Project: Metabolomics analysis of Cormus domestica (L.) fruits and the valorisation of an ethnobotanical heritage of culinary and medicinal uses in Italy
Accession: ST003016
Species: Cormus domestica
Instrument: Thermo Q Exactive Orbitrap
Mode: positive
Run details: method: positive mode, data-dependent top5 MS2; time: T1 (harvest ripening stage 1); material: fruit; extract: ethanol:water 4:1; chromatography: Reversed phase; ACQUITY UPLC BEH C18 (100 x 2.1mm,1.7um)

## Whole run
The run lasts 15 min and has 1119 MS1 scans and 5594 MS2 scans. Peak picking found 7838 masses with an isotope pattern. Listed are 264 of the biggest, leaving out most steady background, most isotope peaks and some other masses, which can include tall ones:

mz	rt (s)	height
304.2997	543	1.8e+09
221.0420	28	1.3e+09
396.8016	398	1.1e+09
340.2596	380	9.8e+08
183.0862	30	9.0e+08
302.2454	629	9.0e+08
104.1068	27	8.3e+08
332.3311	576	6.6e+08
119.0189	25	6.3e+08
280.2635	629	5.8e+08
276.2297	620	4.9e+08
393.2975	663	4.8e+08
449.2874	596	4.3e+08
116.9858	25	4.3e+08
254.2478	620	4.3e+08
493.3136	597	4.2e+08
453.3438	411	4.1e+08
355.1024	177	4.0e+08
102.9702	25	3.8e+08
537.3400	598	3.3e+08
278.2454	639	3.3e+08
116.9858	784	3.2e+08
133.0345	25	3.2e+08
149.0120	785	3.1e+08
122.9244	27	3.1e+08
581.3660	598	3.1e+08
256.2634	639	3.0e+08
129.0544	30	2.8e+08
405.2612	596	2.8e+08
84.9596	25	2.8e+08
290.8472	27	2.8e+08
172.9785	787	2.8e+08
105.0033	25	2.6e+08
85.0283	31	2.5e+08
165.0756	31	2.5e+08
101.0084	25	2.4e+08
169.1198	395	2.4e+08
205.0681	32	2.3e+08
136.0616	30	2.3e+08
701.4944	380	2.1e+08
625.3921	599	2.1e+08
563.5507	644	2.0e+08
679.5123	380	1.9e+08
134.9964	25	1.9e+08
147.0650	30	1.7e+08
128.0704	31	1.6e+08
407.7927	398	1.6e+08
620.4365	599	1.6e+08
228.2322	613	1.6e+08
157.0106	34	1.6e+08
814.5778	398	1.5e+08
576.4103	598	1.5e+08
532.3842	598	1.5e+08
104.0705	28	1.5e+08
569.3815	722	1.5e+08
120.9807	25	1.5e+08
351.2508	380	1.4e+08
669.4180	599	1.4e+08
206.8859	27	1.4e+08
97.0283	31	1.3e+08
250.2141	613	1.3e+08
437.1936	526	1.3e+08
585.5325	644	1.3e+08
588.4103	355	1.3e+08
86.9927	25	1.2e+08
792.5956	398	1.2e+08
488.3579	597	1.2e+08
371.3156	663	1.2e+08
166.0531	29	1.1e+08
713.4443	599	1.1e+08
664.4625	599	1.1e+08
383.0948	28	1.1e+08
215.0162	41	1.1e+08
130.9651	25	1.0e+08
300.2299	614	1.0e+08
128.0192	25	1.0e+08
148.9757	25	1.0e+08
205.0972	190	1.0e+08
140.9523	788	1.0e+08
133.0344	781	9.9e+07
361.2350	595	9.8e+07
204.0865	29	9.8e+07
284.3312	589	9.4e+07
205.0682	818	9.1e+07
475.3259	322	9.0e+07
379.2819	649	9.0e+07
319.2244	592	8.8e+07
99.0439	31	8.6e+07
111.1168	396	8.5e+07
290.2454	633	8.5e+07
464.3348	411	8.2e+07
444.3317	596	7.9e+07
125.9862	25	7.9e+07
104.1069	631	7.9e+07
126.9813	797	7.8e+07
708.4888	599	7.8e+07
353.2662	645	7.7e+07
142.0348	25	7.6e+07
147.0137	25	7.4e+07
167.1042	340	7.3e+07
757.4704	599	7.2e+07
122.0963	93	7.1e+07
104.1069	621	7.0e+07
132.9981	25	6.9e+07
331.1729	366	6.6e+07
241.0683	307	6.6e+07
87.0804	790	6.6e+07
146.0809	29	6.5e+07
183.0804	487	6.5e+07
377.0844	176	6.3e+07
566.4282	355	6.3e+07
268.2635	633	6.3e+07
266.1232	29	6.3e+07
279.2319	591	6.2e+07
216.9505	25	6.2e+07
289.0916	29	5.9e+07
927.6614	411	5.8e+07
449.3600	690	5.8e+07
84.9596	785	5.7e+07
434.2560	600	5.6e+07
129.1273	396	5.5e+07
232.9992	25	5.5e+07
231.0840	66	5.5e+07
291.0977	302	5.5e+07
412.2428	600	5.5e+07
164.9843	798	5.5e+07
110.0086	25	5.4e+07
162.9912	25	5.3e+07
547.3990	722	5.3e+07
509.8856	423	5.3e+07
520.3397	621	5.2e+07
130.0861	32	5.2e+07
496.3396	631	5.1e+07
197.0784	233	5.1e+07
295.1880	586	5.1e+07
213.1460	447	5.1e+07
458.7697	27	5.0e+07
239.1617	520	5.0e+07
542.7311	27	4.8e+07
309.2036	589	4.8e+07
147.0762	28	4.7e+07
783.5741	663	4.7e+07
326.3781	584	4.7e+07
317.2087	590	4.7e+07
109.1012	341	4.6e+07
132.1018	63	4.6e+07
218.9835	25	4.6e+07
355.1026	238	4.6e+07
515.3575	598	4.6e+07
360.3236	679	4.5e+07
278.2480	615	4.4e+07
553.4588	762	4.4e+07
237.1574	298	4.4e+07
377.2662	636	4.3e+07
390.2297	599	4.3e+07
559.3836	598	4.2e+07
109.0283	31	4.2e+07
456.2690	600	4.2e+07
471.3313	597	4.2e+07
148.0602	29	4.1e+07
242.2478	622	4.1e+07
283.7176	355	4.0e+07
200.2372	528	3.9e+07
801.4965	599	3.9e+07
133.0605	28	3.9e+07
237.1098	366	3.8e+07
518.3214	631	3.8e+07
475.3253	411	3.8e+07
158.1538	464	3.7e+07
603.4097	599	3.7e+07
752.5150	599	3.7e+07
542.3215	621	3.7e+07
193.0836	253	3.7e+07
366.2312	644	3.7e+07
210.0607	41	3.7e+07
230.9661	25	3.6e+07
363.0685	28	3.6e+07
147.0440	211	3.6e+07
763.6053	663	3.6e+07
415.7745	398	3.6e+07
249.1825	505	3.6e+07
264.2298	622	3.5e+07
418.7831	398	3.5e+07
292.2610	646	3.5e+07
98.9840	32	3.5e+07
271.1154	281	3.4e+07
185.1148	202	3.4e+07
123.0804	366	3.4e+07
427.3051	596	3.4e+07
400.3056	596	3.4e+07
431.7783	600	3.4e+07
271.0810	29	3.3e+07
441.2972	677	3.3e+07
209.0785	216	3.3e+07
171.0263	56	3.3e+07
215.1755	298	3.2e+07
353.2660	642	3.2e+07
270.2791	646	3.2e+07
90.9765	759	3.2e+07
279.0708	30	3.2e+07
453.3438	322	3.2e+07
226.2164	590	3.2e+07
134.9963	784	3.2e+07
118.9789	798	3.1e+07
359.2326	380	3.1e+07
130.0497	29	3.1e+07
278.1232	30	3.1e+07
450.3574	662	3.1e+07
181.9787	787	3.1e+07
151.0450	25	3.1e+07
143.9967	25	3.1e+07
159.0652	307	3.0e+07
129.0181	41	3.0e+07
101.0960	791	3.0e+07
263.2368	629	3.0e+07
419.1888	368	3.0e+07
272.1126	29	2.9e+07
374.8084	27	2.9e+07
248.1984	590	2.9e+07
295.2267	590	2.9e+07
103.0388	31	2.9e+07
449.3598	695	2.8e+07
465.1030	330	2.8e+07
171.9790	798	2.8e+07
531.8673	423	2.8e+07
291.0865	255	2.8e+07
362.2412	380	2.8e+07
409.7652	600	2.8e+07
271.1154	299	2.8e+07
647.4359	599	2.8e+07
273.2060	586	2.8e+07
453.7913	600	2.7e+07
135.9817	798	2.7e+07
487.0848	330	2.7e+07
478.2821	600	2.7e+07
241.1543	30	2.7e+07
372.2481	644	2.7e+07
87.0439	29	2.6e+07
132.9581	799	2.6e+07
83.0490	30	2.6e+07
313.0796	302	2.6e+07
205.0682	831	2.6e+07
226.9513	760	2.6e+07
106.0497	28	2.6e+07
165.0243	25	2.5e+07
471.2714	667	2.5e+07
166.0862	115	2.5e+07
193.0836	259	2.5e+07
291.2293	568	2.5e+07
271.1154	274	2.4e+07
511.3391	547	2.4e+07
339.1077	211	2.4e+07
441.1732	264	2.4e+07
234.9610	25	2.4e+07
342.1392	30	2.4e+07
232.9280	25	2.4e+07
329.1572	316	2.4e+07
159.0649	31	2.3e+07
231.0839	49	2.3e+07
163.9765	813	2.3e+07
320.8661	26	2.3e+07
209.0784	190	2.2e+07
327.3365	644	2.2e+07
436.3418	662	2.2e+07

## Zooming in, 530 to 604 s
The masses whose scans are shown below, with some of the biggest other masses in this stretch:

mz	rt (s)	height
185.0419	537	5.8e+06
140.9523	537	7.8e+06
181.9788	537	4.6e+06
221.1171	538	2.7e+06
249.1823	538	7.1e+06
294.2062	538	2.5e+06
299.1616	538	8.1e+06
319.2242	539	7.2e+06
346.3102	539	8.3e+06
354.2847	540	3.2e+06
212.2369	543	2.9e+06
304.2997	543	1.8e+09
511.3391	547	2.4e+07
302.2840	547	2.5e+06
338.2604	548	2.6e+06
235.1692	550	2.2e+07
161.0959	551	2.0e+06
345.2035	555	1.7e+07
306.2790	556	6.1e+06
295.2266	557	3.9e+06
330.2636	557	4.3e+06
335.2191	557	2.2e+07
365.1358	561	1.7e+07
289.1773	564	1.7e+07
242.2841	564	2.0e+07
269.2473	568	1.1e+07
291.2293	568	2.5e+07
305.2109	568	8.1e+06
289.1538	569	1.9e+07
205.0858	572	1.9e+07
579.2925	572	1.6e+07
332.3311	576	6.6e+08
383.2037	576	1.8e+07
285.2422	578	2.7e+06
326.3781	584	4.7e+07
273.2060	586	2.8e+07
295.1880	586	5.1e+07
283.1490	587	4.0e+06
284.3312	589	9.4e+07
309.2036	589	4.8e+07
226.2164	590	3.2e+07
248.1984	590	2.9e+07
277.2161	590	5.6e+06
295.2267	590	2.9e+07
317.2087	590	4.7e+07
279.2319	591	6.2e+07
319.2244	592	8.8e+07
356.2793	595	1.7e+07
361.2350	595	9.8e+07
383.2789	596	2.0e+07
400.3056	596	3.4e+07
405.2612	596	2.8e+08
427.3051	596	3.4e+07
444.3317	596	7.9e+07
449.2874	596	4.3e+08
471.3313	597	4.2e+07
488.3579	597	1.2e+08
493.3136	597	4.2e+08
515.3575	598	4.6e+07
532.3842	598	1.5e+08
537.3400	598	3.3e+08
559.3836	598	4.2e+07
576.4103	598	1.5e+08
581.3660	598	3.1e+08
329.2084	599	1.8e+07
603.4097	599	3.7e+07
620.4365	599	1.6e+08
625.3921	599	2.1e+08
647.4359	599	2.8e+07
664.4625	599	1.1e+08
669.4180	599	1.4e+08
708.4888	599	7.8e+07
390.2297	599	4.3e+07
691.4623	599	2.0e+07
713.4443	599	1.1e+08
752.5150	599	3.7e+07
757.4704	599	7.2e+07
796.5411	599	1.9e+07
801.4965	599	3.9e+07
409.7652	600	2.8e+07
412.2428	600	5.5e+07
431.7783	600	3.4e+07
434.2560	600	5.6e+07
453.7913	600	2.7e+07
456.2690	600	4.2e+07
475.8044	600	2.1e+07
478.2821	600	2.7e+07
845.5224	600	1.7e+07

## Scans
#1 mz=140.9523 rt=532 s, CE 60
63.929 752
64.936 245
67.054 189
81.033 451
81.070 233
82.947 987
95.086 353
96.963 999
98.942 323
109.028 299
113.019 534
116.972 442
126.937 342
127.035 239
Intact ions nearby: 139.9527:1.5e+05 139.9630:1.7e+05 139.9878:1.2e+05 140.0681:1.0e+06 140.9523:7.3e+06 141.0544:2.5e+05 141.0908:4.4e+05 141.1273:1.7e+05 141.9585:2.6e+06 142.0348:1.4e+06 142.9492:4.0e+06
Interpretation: Likely inorganic or metal-containing ion. This scan alone may not settle the call. (p = 0.78)

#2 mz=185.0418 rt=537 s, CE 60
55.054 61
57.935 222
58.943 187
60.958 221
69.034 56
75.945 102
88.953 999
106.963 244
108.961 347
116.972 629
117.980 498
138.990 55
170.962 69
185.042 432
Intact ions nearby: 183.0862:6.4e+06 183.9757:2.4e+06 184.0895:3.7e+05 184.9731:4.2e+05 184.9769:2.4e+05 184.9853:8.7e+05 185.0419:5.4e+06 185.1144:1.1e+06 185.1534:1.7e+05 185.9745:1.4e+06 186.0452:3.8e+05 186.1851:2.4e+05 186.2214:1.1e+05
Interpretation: Likely inorganic or metal-containing ion. (p = 0.80)

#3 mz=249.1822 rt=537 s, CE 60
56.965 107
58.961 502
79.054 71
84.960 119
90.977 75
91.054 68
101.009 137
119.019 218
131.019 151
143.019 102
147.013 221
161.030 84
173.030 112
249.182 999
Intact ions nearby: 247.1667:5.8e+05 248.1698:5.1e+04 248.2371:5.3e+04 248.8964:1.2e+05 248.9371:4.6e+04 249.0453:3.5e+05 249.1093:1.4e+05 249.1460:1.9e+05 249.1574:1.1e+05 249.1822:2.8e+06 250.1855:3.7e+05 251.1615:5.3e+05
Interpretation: No confident match or formula.

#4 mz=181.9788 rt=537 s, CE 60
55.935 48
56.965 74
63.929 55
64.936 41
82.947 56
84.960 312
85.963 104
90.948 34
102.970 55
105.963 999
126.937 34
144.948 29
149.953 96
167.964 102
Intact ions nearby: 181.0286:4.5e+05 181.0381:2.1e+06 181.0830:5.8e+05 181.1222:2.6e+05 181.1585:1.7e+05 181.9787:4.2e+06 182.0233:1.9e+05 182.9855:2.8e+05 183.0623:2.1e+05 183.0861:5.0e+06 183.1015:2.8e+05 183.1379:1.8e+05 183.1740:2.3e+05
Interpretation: Likely inorganic or metal-containing ion. (p = 0.80)

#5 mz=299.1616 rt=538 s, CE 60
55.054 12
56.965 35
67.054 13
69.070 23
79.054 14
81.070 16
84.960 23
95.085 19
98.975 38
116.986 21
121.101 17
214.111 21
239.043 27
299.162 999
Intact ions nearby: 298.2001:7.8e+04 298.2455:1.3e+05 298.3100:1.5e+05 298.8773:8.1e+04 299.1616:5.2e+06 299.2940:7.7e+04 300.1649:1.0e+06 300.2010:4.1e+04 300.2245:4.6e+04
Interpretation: Composition C17H24NaO3+; not identified further. Another ion of the same compound would help confirm this.

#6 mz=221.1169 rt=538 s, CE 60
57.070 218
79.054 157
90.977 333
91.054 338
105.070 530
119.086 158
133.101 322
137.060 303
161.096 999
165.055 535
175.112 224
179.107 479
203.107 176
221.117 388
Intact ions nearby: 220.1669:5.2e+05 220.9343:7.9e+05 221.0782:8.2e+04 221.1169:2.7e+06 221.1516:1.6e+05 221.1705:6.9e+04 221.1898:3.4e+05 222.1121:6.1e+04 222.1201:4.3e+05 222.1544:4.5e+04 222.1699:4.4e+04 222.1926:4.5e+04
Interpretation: Composition C13H17O3+; not identified further. (p = 1.00).
Assigned peaks: 57.070 = C4H9+; 79.054 = C6H7+; 91.054 = C7H7+; 105.070 = C8H9+; 119.086 = C9H11+; 133.101 = C10H13+; 137.060 = C8H9O2+; 161.096 = C11H13O+; 165.055 = C9H9O3+; 175.112 = C12H15O+; 179.107 = C11H15O2+; 203.107 = C13H15O2+; 221.117 = C13H17O3+ (precursor)

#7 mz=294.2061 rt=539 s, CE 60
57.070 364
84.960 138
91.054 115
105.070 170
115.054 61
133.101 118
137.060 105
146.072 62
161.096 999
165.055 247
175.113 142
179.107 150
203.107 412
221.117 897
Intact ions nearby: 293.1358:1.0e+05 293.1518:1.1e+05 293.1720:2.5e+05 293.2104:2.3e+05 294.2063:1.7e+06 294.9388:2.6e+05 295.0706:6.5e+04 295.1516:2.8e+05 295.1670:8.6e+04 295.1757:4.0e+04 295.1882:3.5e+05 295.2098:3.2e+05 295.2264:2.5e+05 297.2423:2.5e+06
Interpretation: Composition C17H28NO3+; not identified further. (p = 1.00).
Assigned peaks: 57.070 = C4H9+; 91.054 = C7H7+; 105.070 = C8H9+; 115.054 = C9H7+; 133.101 = C10H13+; 137.060 = C8H9O2+; 161.096 = C11H13O+; 165.055 = C9H9O3+; 175.113 = C12H15O+; 179.107 = C11H15O2+; 221.117 = C13H17O3+

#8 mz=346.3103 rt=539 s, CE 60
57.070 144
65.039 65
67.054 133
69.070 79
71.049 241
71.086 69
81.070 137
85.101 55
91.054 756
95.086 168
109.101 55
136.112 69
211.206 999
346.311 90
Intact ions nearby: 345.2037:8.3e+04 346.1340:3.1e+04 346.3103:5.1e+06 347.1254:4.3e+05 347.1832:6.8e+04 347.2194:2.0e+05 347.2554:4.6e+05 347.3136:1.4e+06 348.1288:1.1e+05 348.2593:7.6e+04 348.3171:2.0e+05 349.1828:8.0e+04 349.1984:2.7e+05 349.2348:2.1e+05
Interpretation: C23H40NO+; most likely C23H40NO as [M]+. No structure assigned. (p = 0.94).
Assigned peaks: 57.070 = C4H9+; 65.039 = C5H5+; 67.054 = C5H7+; 69.070 = C5H9+; 71.049 = C4H7O+; 71.086 = C5H11+; 81.070 = C6H9+; 85.101 = C6H13+; 91.054 = C7H7+; 95.086 = C7H11+; 109.101 = C8H13+; 136.112 = C9H14N+; 211.206 = C14H27O+; 346.311 = C23H40NO+ (precursor)
Structure candidates for C23H40NO [M]+, most likely first: CCCCCCCCCCC(=O)CCC[N+](C)(C)Cc1ccccc1 (in silico) 0.17; other 0.83

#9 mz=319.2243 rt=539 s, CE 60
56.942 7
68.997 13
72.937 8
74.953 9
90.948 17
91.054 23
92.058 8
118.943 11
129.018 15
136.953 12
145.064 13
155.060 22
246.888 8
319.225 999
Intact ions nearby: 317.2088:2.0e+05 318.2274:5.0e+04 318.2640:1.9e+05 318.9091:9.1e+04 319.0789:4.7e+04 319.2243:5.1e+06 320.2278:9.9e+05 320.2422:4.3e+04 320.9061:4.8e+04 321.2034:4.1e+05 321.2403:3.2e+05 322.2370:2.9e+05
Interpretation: Composition C18H32NaO3+; not identified further. Another ion of the same compound would help confirm this.

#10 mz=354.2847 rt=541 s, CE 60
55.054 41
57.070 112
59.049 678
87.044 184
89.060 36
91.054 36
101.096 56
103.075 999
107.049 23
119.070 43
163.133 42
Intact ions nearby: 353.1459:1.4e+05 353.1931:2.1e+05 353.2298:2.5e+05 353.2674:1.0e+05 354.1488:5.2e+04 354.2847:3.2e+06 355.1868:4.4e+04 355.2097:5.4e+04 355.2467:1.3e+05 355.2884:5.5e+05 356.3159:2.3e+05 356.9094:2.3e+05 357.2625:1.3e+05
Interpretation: C17H40NO6+; most likely C17H36O6 as [M+NH4]+. No structure assigned. (p = 0.95).
Assigned peaks: 55.054 = C4H7+; 57.070 = C4H9+; 59.049 = C3H7O+; 87.044 = C4H7O2+; 101.096 = C6H13O+; 103.075 = C5H11O2+; 119.070 = C5H11O3+; 163.133 = C8H19O3+
Structure candidates for C17H36O6 [M+NH4]+, most likely first: CCCCOCCOCCOCOCCOCCOCCCC 0.42; other 0.58

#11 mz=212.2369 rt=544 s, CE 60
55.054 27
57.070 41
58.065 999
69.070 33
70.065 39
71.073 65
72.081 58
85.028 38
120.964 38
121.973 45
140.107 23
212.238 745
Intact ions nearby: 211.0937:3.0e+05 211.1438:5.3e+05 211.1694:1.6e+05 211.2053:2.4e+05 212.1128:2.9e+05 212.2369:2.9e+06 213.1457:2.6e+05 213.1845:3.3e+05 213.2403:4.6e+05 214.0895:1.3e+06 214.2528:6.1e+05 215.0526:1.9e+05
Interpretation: Composition C14H30N+; not identified further. (p = 1.00).
Assigned peaks: 57.070 = C4H9+; 58.065 = C3H8N+; 72.081 = C4H10N+; 212.238 = C14H30N+ (precursor)

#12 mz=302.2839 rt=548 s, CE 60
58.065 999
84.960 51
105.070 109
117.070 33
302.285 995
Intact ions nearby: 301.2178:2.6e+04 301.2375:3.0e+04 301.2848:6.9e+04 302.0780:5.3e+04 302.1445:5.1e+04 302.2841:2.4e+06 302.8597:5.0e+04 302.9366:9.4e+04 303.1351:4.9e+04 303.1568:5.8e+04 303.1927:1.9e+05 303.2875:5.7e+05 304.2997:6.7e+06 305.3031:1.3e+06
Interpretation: Composition C21H36N+; not identified further. (p = 0.99).
Assigned peaks: 58.065 = C3H8N+; 105.070 = C8H9+; 302.285 = C21H36N+ (precursor)

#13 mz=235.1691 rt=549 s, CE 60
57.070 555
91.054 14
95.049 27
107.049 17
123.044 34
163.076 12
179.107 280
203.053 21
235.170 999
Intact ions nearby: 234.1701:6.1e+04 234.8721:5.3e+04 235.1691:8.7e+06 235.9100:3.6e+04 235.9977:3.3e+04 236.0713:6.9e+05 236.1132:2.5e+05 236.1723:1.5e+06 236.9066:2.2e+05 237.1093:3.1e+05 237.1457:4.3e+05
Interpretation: Composition C15H23O2+; not identified further. (p = 1.00).
Assigned peaks: 57.070 = C4H9+; 95.049 = C6H7O+; 123.044 = C7H7O2+; 179.107 = C11H15O2+; 235.170 = C15H23O2+ (precursor)

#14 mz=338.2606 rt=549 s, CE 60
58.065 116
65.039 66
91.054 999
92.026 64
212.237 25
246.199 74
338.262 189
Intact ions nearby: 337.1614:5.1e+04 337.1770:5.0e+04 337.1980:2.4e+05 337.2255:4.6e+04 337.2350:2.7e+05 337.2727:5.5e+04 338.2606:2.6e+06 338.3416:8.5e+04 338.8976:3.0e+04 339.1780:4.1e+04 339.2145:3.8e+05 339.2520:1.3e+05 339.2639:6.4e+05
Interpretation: Composition C21H37ClN+; not identified further. (p = 1.00).
Assigned peaks: 58.065 = C3H8N+; 65.039 = C5H5+; 91.054 = C7H7+; 92.026 = C3H7ClN+; 246.199 = C14H29ClN+; 338.262 = C21H37ClN+ (precursor)

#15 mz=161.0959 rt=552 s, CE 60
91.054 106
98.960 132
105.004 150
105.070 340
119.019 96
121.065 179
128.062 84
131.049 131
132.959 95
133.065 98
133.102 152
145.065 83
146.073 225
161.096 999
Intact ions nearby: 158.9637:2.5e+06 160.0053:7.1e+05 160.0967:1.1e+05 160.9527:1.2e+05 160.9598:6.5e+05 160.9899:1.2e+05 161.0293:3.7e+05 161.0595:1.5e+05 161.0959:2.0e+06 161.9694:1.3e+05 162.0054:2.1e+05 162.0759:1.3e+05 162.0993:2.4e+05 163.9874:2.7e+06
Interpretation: Composition C11H13O+; not identified further. (p = 0.96).
Assigned peaks: 91.054 = C7H7+; 105.070 = C8H9+; 121.065 = C8H9O+; 128.062 = C10H8+•; 131.049 = C9H7O+; 133.065 = C9H9O+; 133.102 = C10H13+; 145.065 = C10H9O+; 146.073 = C10H10O+•; 161.096 = C11H13O+ (precursor)

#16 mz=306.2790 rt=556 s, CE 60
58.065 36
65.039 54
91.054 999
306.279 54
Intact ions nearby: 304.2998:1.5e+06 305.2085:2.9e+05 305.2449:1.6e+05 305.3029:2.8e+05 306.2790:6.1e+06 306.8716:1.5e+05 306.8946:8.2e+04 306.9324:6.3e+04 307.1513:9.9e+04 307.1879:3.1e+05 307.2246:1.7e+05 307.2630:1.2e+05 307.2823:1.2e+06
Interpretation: C20H36NO+; most likely C20H36NO as [M]+. No structure assigned. (p = 0.84).
Assigned peaks: 65.039 = C5H5+; 91.054 = C7H7+; 306.279 = C20H36NO+ (precursor)
Structure candidates for C20H36NO [M]+, most likely first: CCCCCCCCCCCC[N+](C)(O)Cc1ccccc1 (in silico) 0.07; C[N+](C)(CCCCCCCCCCCO)Cc1ccccc1 (in silico) 0.06; other 0.87

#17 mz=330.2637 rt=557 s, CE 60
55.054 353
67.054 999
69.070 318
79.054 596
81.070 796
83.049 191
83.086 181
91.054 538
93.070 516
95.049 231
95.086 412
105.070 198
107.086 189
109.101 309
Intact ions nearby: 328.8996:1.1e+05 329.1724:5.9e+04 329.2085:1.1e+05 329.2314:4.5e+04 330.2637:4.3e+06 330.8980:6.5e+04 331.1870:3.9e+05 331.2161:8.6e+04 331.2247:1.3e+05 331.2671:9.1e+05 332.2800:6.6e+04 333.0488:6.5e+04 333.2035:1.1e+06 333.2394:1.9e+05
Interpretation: Composition C18H36NO4+; not identified further. (p = 1.00).
Assigned peaks: 55.054 = C4H7+; 67.054 = C5H7+; 69.070 = C5H9+; 79.054 = C6H7+; 81.070 = C6H9+; 83.049 = C5H7O+; 83.086 = C6H11+; 91.054 = C7H7+; 93.070 = C7H9+; 95.049 = C6H7O+; 95.086 = C7H11+; 105.070 = C8H9+; 107.086 = C8H11+; 109.101 = C8H13+

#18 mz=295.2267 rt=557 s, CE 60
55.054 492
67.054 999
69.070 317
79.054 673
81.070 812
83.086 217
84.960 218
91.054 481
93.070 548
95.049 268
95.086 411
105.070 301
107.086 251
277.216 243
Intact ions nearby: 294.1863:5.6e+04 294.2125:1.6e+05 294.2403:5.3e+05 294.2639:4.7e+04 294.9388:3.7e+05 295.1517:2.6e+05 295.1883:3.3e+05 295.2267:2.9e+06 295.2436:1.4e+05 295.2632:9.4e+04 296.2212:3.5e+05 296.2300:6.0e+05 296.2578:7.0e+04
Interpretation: Elutes with scan 17, and together they fit one molecule, C18H32O4, as [M+NH4]+ there and [M+H-H2O]+ here. The ion is then C18H31O3+.
Assigned peaks: 55.054 = C4H7+; 67.054 = C5H7+; 69.070 = C5H9+; 79.054 = C6H7+; 81.070 = C6H9+; 83.086 = C6H11+; 91.054 = C7H7+; 93.070 = C7H9+; 95.049 = C6H7O+; 95.086 = C7H11+; 105.070 = C8H9+; 107.086 = C8H11+; 277.216 = C18H29O2+

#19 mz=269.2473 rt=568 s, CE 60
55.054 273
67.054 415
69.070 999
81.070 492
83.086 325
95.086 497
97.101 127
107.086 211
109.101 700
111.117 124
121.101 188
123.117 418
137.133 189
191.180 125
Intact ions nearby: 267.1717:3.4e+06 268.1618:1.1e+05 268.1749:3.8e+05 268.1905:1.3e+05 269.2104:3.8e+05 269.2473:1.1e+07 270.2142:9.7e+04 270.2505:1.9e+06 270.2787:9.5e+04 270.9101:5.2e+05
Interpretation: Composition C17H33O2+; not identified further. (p = 1.00).
Assigned peaks: 55.054 = C4H7+; 67.054 = C5H7+; 69.070 = C5H9+; 81.070 = C6H9+; 83.086 = C6H11+; 95.086 = C7H11+; 97.101 = C7H13+; 107.086 = C8H11+; 109.101 = C8H13+; 111.117 = C8H15+; 121.101 = C9H13+; 123.117 = C9H15+; 137.133 = C10H17+; 191.180 = C14H23+

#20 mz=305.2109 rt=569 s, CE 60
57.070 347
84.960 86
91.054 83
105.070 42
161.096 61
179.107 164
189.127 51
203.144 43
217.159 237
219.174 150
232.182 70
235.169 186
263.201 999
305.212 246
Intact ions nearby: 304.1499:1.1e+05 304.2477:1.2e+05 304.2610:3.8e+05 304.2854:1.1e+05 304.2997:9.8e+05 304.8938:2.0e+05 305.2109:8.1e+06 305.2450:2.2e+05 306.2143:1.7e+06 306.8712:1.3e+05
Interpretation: Composition C19H29O3+; not identified further. (p = 0.99).
Assigned peaks: 57.070 = C4H9+; 91.054 = C7H7+; 105.070 = C8H9+; 161.096 = C11H13O+; 179.107 = C11H15O2+; 189.127 = C13H17O+; 203.144 = C14H19O+; 217.159 = C15H21O+; 219.174 = C15H23O+; 235.169 = C15H23O2+; 263.201 = C17H27O2+; 305.212 = C19H29O3+ (precursor)

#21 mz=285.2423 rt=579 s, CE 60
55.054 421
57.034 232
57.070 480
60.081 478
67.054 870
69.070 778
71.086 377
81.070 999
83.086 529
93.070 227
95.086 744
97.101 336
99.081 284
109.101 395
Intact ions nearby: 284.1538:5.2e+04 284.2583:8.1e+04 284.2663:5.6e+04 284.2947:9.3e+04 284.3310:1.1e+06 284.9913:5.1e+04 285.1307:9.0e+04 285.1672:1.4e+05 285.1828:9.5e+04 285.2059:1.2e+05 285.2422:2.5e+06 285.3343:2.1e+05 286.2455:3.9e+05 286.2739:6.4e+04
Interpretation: Composition C17H33O3+; not identified further. (p = 0.99).
Assigned peaks: 55.054 = C4H7+; 57.034 = C3H5O+; 57.070 = C4H9+; 67.054 = C5H7+; 69.070 = C5H9+; 71.086 = C5H11+; 81.070 = C6H9+; 83.086 = C6H11+; 93.070 = C7H9+; 95.086 = C7H11+; 97.101 = C7H13+; 99.081 = C6H11O+; 109.101 = C8H13+

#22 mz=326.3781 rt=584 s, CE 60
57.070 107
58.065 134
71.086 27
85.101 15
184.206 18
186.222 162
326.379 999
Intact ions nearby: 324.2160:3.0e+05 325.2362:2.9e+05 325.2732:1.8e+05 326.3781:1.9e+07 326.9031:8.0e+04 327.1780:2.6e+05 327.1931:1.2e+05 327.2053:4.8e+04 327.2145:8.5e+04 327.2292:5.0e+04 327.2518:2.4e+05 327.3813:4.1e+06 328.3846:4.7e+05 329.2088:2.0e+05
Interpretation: Composition C22H48N+; not identified further. (p = 1.00).
Assigned peaks: 57.070 = C4H9+; 58.065 = C3H8N+; 71.086 = C5H11+; 85.101 = C6H13+; 184.206 = C12H26N+; 186.222 = C12H28N+; 326.379 = C22H48N+ (precursor)

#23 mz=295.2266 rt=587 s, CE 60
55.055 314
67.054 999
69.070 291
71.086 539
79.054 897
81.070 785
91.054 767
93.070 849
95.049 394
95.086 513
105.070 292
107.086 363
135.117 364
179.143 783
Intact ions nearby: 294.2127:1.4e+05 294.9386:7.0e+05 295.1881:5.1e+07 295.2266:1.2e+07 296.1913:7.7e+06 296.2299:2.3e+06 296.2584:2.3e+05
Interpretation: C18H31O3+; most likely C18H30O3 as [M+H]+. No structure assigned. (p = 0.73).
Assigned peaks: 55.055 = C4H7+; 67.054 = C5H7+; 69.070 = C5H9+; 71.086 = C5H11+; 79.054 = C6H7+; 81.070 = C6H9+; 91.054 = C7H7+; 93.070 = C7H9+; 95.049 = C6H7O+; 95.086 = C7H11+; 105.070 = C8H9+; 107.086 = C8H11+; 135.117 = C10H15+; 179.143 = C12H19O+

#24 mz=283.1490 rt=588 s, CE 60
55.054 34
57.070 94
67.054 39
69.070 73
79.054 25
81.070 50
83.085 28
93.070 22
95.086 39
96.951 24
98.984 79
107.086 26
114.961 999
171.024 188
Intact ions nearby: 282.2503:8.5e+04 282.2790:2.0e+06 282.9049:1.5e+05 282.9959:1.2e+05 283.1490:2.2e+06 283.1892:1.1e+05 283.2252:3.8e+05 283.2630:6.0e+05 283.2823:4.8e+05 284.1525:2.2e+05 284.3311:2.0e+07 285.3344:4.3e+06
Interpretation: C12H28O3PS+; most likely C12H27O3PS as [M+H]+. No structure assigned. (p = 0.91).
Assigned peaks: 57.070 = C4H9+; 69.070 = C5H9+; 81.070 = C6H9+; 114.961 = H4O3PS+; 171.024 = C4H12O3PS+
Structure candidates for C12H27O3PS [M+H]+, most likely first: CCCCOP(=S)(OCCCC)OCCCC 0.12; 1-[butoxy(butylsulfanyl)phosphoryl]oxybutane, CCCCOP(=O)(OCCCC)SCCCC 0.10; CC(C)COP(=O)(OCC(C)C)SCC(C)C 0.05; other 0.73

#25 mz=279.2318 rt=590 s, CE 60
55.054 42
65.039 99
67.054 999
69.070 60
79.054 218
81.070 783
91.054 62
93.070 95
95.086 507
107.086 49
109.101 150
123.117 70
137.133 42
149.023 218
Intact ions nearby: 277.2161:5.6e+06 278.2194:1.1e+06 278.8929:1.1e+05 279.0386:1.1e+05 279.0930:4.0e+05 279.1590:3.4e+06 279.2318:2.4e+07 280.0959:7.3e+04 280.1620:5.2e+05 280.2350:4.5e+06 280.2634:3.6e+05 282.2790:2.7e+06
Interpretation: Composition C18H31O2+; not identified further. (p = 1.00).
Assigned peaks: 55.054 = C4H7+; 65.039 = C5H5+; 67.054 = C5H7+; 69.070 = C5H9+; 79.054 = C6H7+; 81.070 = C6H9+; 91.054 = C7H7+; 93.070 = C7H9+; 95.086 = C7H11+; 107.086 = C8H11+; 109.101 = C8H13+; 123.117 = C9H15+; 137.133 = C10H17+

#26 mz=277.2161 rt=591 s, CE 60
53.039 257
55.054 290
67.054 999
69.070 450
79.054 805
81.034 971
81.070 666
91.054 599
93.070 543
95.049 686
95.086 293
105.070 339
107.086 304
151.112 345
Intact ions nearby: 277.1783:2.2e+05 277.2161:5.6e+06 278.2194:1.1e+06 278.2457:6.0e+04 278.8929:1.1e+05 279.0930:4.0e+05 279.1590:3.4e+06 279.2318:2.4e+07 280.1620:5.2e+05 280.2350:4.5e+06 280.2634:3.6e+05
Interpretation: Elutes with scan 23, and together they fit one molecule, C18H30O3, as [M+H]+ there and [M+H-H2O]+ here. So this ion is probably C18H29O2+.
Assigned peaks: 53.039 = C4H5+; 55.054 = C4H7+; 67.054 = C5H7+; 69.070 = C5H9+; 79.054 = C6H7+; 81.034 = C5H5O+; 81.070 = C6H9+; 91.054 = C7H7+; 93.070 = C7H9+; 95.049 = C6H7O+; 95.086 = C7H11+; 105.070 = C8H9+; 107.086 = C8H11+; 151.112 = C10H15O+

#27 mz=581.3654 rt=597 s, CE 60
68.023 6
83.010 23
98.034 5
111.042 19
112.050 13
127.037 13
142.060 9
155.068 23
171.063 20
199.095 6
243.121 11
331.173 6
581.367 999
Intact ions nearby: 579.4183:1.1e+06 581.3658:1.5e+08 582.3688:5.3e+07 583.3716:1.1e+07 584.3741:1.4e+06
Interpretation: C30H54NaO9+; most likely C30H54O9 as [M+Na]+. No structure assigned. (p = 0.95).
Assigned peaks: 83.010 = C2H4NaO2+; 111.042 = C4H8NaO2+; 127.037 = C4H8NaO3+; 155.068 = C6H12NaO3+; 171.063 = C6H12NaO4+; 199.095 = C8H16NaO4+; 243.121 = C10H20NaO5+; 331.173 = C14H28NaO7+; 581.367 = C30H54NaO9+ (precursor)
Structure candidates for C30H54O9 [M+Na]+, most likely first: Anapoe-X-114, CC(C)(C)CC(C)(C)c1ccc(OCCOCCOCCOCCOCCOCCOCCOCCO)cc1 0.49; CCCCCCCCc1ccc(OCCOCCOCCOCCOCCOCCOCCOCCO)cc1 0.18; other 0.33

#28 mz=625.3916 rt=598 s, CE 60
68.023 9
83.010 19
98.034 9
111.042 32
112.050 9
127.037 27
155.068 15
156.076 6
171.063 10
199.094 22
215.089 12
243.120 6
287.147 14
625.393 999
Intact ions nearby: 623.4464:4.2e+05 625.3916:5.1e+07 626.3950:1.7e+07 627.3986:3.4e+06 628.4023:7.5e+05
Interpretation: C32H58NaO10+; most likely C32H58O10 as [M+Na]+. No structure assigned. (p = 0.96).
Assigned peaks: 83.010 = C2H4NaO2+; 111.042 = C4H8NaO2+; 127.037 = C4H8NaO3+; 155.068 = C6H12NaO3+; 171.063 = C6H12NaO4+; 199.094 = C8H16NaO4+; 215.089 = C8H16NaO5+; 243.120 = C10H20NaO5+; 287.147 = C12H24NaO6+; 625.393 = C32H58NaO10+ (precursor)
Structure candidates for C32H58O10 [M+Na]+, most likely first: Igepal CA, CC(C)(C)CC(C)(C)c1ccc(OCCOCCOCCOCCOCCOCCOCCOCCOCCO)cc1 0.48; CCCCCCCCc1ccccc1OCCOCCOCCOCCOCCOCCOCCOCCOCCO 0.04; other 0.48

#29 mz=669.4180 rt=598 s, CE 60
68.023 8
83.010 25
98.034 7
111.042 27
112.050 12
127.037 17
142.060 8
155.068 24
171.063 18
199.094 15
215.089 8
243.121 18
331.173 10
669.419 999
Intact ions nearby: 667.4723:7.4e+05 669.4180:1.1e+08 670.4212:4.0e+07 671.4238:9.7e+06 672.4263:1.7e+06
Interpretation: C34H62NaO11+; most likely C34H62O11 as [M+Na]+. No structure assigned. (p = 0.99).
Assigned peaks: 83.010 = C2H4NaO2+; 111.042 = C4H8NaO2+; 127.037 = C4H8NaO3+; 155.068 = C6H12NaO3+; 171.063 = C6H12NaO4+; 199.094 = C8H16NaO4+; 215.089 = C8H16NaO5+; 243.121 = C10H20NaO5+; 331.173 = C14H28NaO7+; 669.419 = C34H62NaO11+ (precursor)
Structure candidates for C34H62O11 [M+Na]+, most likely first: Oxtoxynol-10, CC(C)(C)CC(C)(C)c1ccc(OCCOCCOCCOCCOCCOCCOCCOCCOCCOCCO)cc1 0.49; CC(C)(C)CC(C)(C)c1ccccc1OCCOCCOCCOCCOCCOCCOCCOCCOCCOCCO 0.05; CCOC(COCCOCCOCCOCCOCCOCCOCCOCCO)Oc1ccc(C(C)(C)CC(C)(C)C)cc1 0.04; CC(C)(C)c1ccc(OCCOCCOCCOCCOCCOCCOCCOCCOCCOCCO)c(C(C)(C)C)c1 0.04; other 0.38

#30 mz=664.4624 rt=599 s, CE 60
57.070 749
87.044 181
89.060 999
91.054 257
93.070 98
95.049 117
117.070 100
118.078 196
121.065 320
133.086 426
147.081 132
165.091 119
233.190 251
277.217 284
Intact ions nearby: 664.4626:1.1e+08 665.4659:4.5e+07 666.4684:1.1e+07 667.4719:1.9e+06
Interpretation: Elutes with scan 29, and the two masses fit one molecule, C34H62O11, as [M+Na]+ there and [M+NH4]+ here. That would make the ion C34H66NO11+.
Assigned peaks: 57.070 = C4H9+; 87.044 = C4H7O2+; 89.060 = C4H9O2+; 91.054 = C7H7+; 93.070 = C7H9+; 95.049 = C6H7O+; 117.070 = C9H9+; 118.078 = C9H10+•; 121.065 = C8H9O+; 133.086 = C6H13O3+; 147.081 = C10H11O+; 165.091 = C10H13O2+; 233.190 = C16H25O+; 277.217 = C18H29O2+
Structure candidates for C34H62O11 [M+NH4]+, most likely first: Oxtoxynol-10, CC(C)(C)CC(C)(C)c1ccc(OCCOCCOCCOCCOCCOCCOCCOCCOCCOCCO)cc1 0.48; CCCCCCCCc1ccc(OCCOCCOCCOCCOCCOCCOCCOCCOCCOCCO)cc1 0.10; other 0.42

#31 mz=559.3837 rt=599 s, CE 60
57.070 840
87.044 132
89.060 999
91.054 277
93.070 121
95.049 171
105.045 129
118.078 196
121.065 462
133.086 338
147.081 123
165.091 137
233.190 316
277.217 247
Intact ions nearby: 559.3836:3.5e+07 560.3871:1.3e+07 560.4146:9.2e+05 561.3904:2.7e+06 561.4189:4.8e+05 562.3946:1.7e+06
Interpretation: Comes out with scan 27, and together they fit one molecule, C30H54O9, as [M+Na]+ there and [M+H]+ here. [M+H]+ of C30H54O9; best candidate, uncertain: Anapoe-X-114, CC(C)(C)CC(C)(C)c1ccc(OCCOCCOCCOCCOCCOCCOCCOCCO)cc1. (p = 0.68).
Assigned peaks: 57.070 = C4H9+; 87.044 = C4H7O2+; 89.060 = C4H9O2+; 91.054 = C7H7+; 93.070 = C7H9+; 95.049 = C6H7O+; 118.078 = C9H10+•; 121.065 = C8H9O+; 133.086 = C6H13O3+; 147.081 = C10H11O+; 165.091 = C10H13O2+; 233.190 = C16H25O+; 277.217 = C18H29O2+
Structure candidates for C30H54O9 [M+H]+, most likely first: Anapoe-X-114, CC(C)(C)CC(C)(C)c1ccc(OCCOCCOCCOCCOCCOCCOCCOCCO)cc1 0.68; other 0.32

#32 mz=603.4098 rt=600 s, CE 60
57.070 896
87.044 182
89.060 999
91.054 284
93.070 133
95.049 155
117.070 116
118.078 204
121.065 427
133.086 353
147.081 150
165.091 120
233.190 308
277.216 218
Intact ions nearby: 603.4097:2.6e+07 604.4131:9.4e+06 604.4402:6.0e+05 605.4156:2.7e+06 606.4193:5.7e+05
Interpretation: Appears at about the same time as scan 28, and together they fit one molecule, C32H58O10, as [M+Na]+ there and [M+H]+ here. [M+H]+ of C32H58O10; best candidate, uncertain: Igepal CA, CC(C)(C)CC(C)(C)c1ccc(OCCOCCOCCOCCOCCOCCOCCOCCOCCO)cc1. (p = 0.55).
Assigned peaks: 57.070 = C4H9+; 87.044 = C4H7O2+; 89.060 = C4H9O2+; 91.054 = C7H7+; 93.070 = C7H9+; 95.049 = C6H7O+; 117.070 = C9H9+; 118.078 = C9H10+•; 121.065 = C8H9O+; 133.086 = C6H13O3+; 147.081 = C10H11O+; 165.091 = C10H13O2+; 233.190 = C16H25O+; 277.216 = C18H29O2+
Structure candidates for C32H58O10 [M+H]+, most likely first: Igepal CA, CC(C)(C)CC(C)(C)c1ccc(OCCOCCOCCOCCOCCOCCOCCOCCOCCO)cc1 0.55; other 0.45

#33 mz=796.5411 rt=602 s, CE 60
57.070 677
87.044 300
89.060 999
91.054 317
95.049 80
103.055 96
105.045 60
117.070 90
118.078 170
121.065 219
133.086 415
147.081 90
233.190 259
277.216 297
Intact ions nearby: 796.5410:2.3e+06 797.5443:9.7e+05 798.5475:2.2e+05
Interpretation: C40H78NO14+; most likely C40H74O14 as [M+NH4]+. No structure assigned. (p = 0.93). Class: Benzene and substituted derivatives.
Assigned peaks: 57.070 = C4H9+; 87.044 = C4H7O2+; 89.060 = C4H9O2+; 91.054 = C7H7+; 95.049 = C6H7O+; 103.055 = C8H7+; 117.070 = C9H9+; 118.078 = C9H10+•; 121.065 = C8H9O+; 133.086 = C6H13O3+; 147.081 = C10H11O+; 233.190 = C16H25O+; 277.216 = C18H29O2+
Structure candidates for C40H74O14 [M+NH4]+, most likely first: Triton X-100.13, CC(C)(C)CC(C)(C)c1ccc(OCCOCCOCCOCCOCCOCCOCCOCCOCCOCCOCCOCCOCCO)cc1 0.48; CCCCCCCCc1ccc(OCCOCCOCCOCCOCCOCCOCCOCCOCCOCCOCCOCCOCCO)cc1 0.15; other 0.37

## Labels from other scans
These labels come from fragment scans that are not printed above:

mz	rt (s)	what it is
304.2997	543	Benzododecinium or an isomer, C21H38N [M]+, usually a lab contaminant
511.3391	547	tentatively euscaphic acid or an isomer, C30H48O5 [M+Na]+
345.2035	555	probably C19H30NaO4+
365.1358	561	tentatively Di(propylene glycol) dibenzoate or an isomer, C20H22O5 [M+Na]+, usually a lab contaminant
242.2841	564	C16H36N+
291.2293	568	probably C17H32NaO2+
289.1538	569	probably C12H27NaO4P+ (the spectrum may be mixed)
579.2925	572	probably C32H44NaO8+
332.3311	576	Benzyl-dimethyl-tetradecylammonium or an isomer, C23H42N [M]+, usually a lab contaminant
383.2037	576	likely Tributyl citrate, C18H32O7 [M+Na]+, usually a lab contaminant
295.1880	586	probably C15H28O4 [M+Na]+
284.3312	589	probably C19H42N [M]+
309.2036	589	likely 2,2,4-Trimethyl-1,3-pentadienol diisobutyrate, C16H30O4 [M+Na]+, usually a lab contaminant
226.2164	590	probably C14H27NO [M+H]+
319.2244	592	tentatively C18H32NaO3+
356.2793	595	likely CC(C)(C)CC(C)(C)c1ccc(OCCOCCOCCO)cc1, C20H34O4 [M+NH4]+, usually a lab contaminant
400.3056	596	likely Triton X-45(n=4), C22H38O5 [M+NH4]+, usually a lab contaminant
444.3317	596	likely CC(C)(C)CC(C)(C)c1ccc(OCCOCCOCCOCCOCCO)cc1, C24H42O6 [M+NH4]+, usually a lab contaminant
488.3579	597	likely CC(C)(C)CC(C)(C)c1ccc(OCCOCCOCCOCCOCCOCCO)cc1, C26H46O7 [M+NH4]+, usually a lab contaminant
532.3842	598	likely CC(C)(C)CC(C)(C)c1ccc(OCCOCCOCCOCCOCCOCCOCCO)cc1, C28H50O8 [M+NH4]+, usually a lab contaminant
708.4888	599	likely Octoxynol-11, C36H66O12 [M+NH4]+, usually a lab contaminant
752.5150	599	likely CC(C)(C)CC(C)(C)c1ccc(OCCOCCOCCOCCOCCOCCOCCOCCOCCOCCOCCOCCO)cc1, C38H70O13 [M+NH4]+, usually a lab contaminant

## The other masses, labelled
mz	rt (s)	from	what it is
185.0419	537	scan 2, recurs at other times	probably an inorganic or metal-containing ion (perhaps background, or a peak's tail)
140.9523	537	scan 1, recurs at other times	probably an inorganic or metal-containing ion (perhaps background, or a peak's tail)
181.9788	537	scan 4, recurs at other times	probably an inorganic or metal-containing ion (perhaps background, or a peak's tail)
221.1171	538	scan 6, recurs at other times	C13H17O3+ (perhaps background, or a peak's tail)
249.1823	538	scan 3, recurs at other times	not assigned (perhaps background, or a peak's tail)
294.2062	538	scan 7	C17H28NO3+
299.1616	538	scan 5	probably C17H24NaO3+
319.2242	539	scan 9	probably C18H32NaO3+
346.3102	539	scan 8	probably C23H40NO [M]+
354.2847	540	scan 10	probably C17H36O6 [M+NH4]+
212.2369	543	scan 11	C14H30N+
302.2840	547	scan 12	C21H36N+
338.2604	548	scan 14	C21H37ClN+
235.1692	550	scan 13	C15H23O2+
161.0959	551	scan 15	C11H13O+
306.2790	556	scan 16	probably C20H36NO [M]+
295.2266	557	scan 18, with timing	probably [M+H-H2O]+ of the molecule that gives 330.2636 (C18H32O4)
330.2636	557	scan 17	C18H36NO4+, which with 335.2191 and 295.2266 fits [M+NH4]+ of C18H32O4
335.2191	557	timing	probably [M+Na]+ of the molecule that gives 330.2636 (C18H32O4)
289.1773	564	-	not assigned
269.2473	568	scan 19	C17H33O2+
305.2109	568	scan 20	C19H29O3+
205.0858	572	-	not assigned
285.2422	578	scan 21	C17H33O3+
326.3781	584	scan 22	C22H48N+
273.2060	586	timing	probably [M+H]+ of the molecule that gives 295.1880 (C15H28O4)
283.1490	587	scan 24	probably C12H27O3PS [M+H]+
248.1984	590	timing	probably [M+Na]+ of the molecule that gives 226.2164 (C14H27NO)
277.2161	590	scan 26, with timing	probably [M+H-H2O]+ of the molecule that gives 295.2267 (C18H30O3)
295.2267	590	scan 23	probably C18H30O3 [M+H]+
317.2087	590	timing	probably [M+Na]+ of the molecule that gives 295.2267 (C18H30O3)
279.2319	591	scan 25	C18H31O2+
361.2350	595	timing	probably [M+Na]+ of the molecule that gives 356.2793 (likely CC(C)(C)CC(C)(C)c1ccc(OCCOCCOCCO)cc1), usually a lab contaminant
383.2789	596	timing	probably [M+H]+ of the molecule that gives 400.3056 (likely Triton X-45(n=4)), usually a lab contaminant
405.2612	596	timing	probably [M+Na]+ of the molecule that gives 400.3056 (likely Triton X-45(n=4)), usually a lab contaminant
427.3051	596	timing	probably [M+H]+ of the molecule that gives 444.3317 (likely CC(C)(C)CC(C)(C)c1ccc(OCCOCCOCCOCCOCCO)cc1), usually a lab contaminant
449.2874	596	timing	probably [M+Na]+ of the molecule that gives 444.3317 (likely CC(C)(C)CC(C)(C)c1ccc(OCCOCCOCCOCCOCCO)cc1), usually a lab contaminant
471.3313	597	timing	probably [M+H]+ of the molecule that gives 488.3579 (C26H46O7), usually a lab contaminant
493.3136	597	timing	probably [M+Na]+ of the molecule that gives 488.3579 (C26H46O7), usually a lab contaminant
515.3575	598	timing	probably [M+H]+ of the molecule that gives 532.3842 (C28H50O8), usually a lab contaminant
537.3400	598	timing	probably [M+Na]+ of the molecule that gives 532.3842 (C28H50O8), usually a lab contaminant
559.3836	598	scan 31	tentatively Anapoe-X-114, C30H54O9 [M+H]+, usually a lab contaminant
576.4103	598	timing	probably [M+NH4]+ of the molecule that gives 559.3836 (tentatively Anapoe-X-114), usually a lab contaminant
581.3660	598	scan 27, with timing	probably [M+Na]+ of the molecule that gives 559.3836 (tentatively Anapoe-X-114), usually a lab contaminant
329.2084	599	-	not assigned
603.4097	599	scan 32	tentatively Igepal CA, C32H58O10 [M+H]+, usually a lab contaminant
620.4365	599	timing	probably [M+NH4]+ of the molecule that gives 603.4097 (tentatively Igepal CA), usually a lab contaminant
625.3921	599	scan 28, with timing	probably [M+Na]+ of the molecule that gives 603.4097 (tentatively Igepal CA), usually a lab contaminant
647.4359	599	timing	probably [M+H]+ of the molecule that gives 669.4180 (C34H62O11), in a PEG-type series, so probably a contaminant
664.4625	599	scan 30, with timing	probably [M+NH4]+ of the molecule that gives 669.4180 (C34H62O11), in a PEG-type series, so probably a contaminant
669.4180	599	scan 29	probably C34H62O11 [M+Na]+, in a PEG-type series, so probably a contaminant
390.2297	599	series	probably an ethoxylated polymer, in a series with steps of C2H4O
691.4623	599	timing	probably [M+H]+ of the molecule that gives 708.4888 (likely Octoxynol-11), usually a lab contaminant
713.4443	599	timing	probably [M+Na]+ of the molecule that gives 708.4888 (likely Octoxynol-11), usually a lab contaminant
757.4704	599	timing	probably [M+Na]+ of the molecule that gives 752.5150 (C38H70O13), usually a lab contaminant
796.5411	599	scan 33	probably C40H74O14 [M+NH4]+, in a PEG-type series, so probably a contaminant
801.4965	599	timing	probably [M+Na]+ of the molecule that gives 796.5411 (C40H74O14), in a PEG-type series, so probably a contaminant
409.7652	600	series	probably an ethoxylated polymer, in a series with steps of C2H4O
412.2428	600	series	probably an ethoxylated polymer, in a series with steps of C2H4O
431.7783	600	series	probably an ethoxylated polymer, in a series with steps of C2H4O
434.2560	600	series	probably an ethoxylated polymer, in a series with steps of C2H4O
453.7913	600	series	probably an ethoxylated polymer, in a series with steps of C2H4O
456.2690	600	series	probably an ethoxylated polymer, in a series with steps of C2H4O
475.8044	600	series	probably an ethoxylated polymer, in a series with steps of C2H4O
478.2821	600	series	probably an ethoxylated polymer, in a series with steps of C2H4O
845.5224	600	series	probably an ethoxylated polymer, in a series with steps of C2H4O

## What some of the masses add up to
- At 557 s, 3 masses probably come from one molecule, C18H32O4: 330.2636 [M+NH4]+, 335.2191 [M+Na]+ and 295.2266 [M+H-H2O]+.
- At 586 s, 2 masses probably come from one molecule, C15H28O4: 295.1880 [M+Na]+ and 273.2060 [M+H]+.
- At 590 s, 3 masses probably come from one molecule, C18H30O3: 295.2267 [M+H]+, 317.2087 [M+Na]+ and 277.2161 [M+H-H2O]+.
- At 590 s, 2 masses probably come from one molecule, C14H27NO: 226.2164 [M+H]+ and 248.1984 [M+Na]+.
- At 595 s, 2 masses probably come from one molecule, likely CC(C)(C)CC(C)(C)c1ccc(OCCOCCOCCO)cc1 (C20H34O4), usually a lab contaminant: 356.2793 [M+NH4]+ and 361.2350 [M+Na]+.
- At 596 s, 3 masses probably come from one molecule, likely Triton X-45(n=4) (C22H38O5), usually a lab contaminant: 400.3056 [M+NH4]+, 383.2789 [M+H]+ and 405.2612 [M+Na]+.
- At 596 s, 3 masses probably come from one molecule, likely CC(C)(C)CC(C)(C)c1ccc(OCCOCCOCCOCCOCCO)cc1 (C24H42O6), usually a lab contaminant: 444.3317 [M+NH4]+, 427.3051 [M+H]+ and 449.2874 [M+Na]+.
- At 597 s, 3 masses probably come from one molecule, likely CC(C)(C)CC(C)(C)c1ccc(OCCOCCOCCOCCOCCOCCO)cc1 (C26H46O7), usually a lab contaminant: 488.3579 [M+NH4]+, 471.3313 [M+H]+ and 493.3136 [M+Na]+.
- At 598 s, 3 masses probably come from one molecule, likely CC(C)(C)CC(C)(C)c1ccc(OCCOCCOCCOCCOCCOCCOCCO)cc1 (C28H50O8), usually a lab contaminant: 532.3842 [M+NH4]+, 515.3575 [M+H]+ and 537.3400 [M+Na]+.
- At 598 s, 3 masses probably come from one molecule, tentatively Anapoe-X-114 (C30H54O9), usually a lab contaminant: 559.3836 [M+H]+, 581.3660 [M+Na]+ and 576.4103 [M+NH4]+.
- At 599 s, 3 masses probably come from one molecule, likely Octoxynol-11 (C36H66O12), usually a lab contaminant: 708.4888 [M+NH4]+, 691.4623 [M+H]+ and 713.4443 [M+Na]+.
- At 599 s, 3 masses probably come from one molecule, tentatively Igepal CA (C32H58O10), usually a lab contaminant: 603.4097 [M+H]+, 625.3921 [M+Na]+ and 620.4365 [M+NH4]+.
- At 599 s, 3 masses probably come from one molecule, C34H62O11, in a PEG-type series, so probably a contaminant: 669.4180 [M+Na]+, 647.4359 [M+H]+ and 664.4625 [M+NH4]+.
- At 599 s, 2 masses probably come from one molecule, likely CC(C)(C)CC(C)(C)c1ccc(OCCOCCOCCOCCOCCOCCOCCOCCOCCOCCOCCOCCO)cc1 (C38H70O13), usually a lab contaminant: 752.5150 [M+NH4]+ and 757.4704 [M+Na]+.
- At 599 s, 2 masses probably come from one molecule, C40H74O14, in a PEG-type series, so probably a contaminant: 796.5411 [M+NH4]+ and 801.4965 [M+Na]+.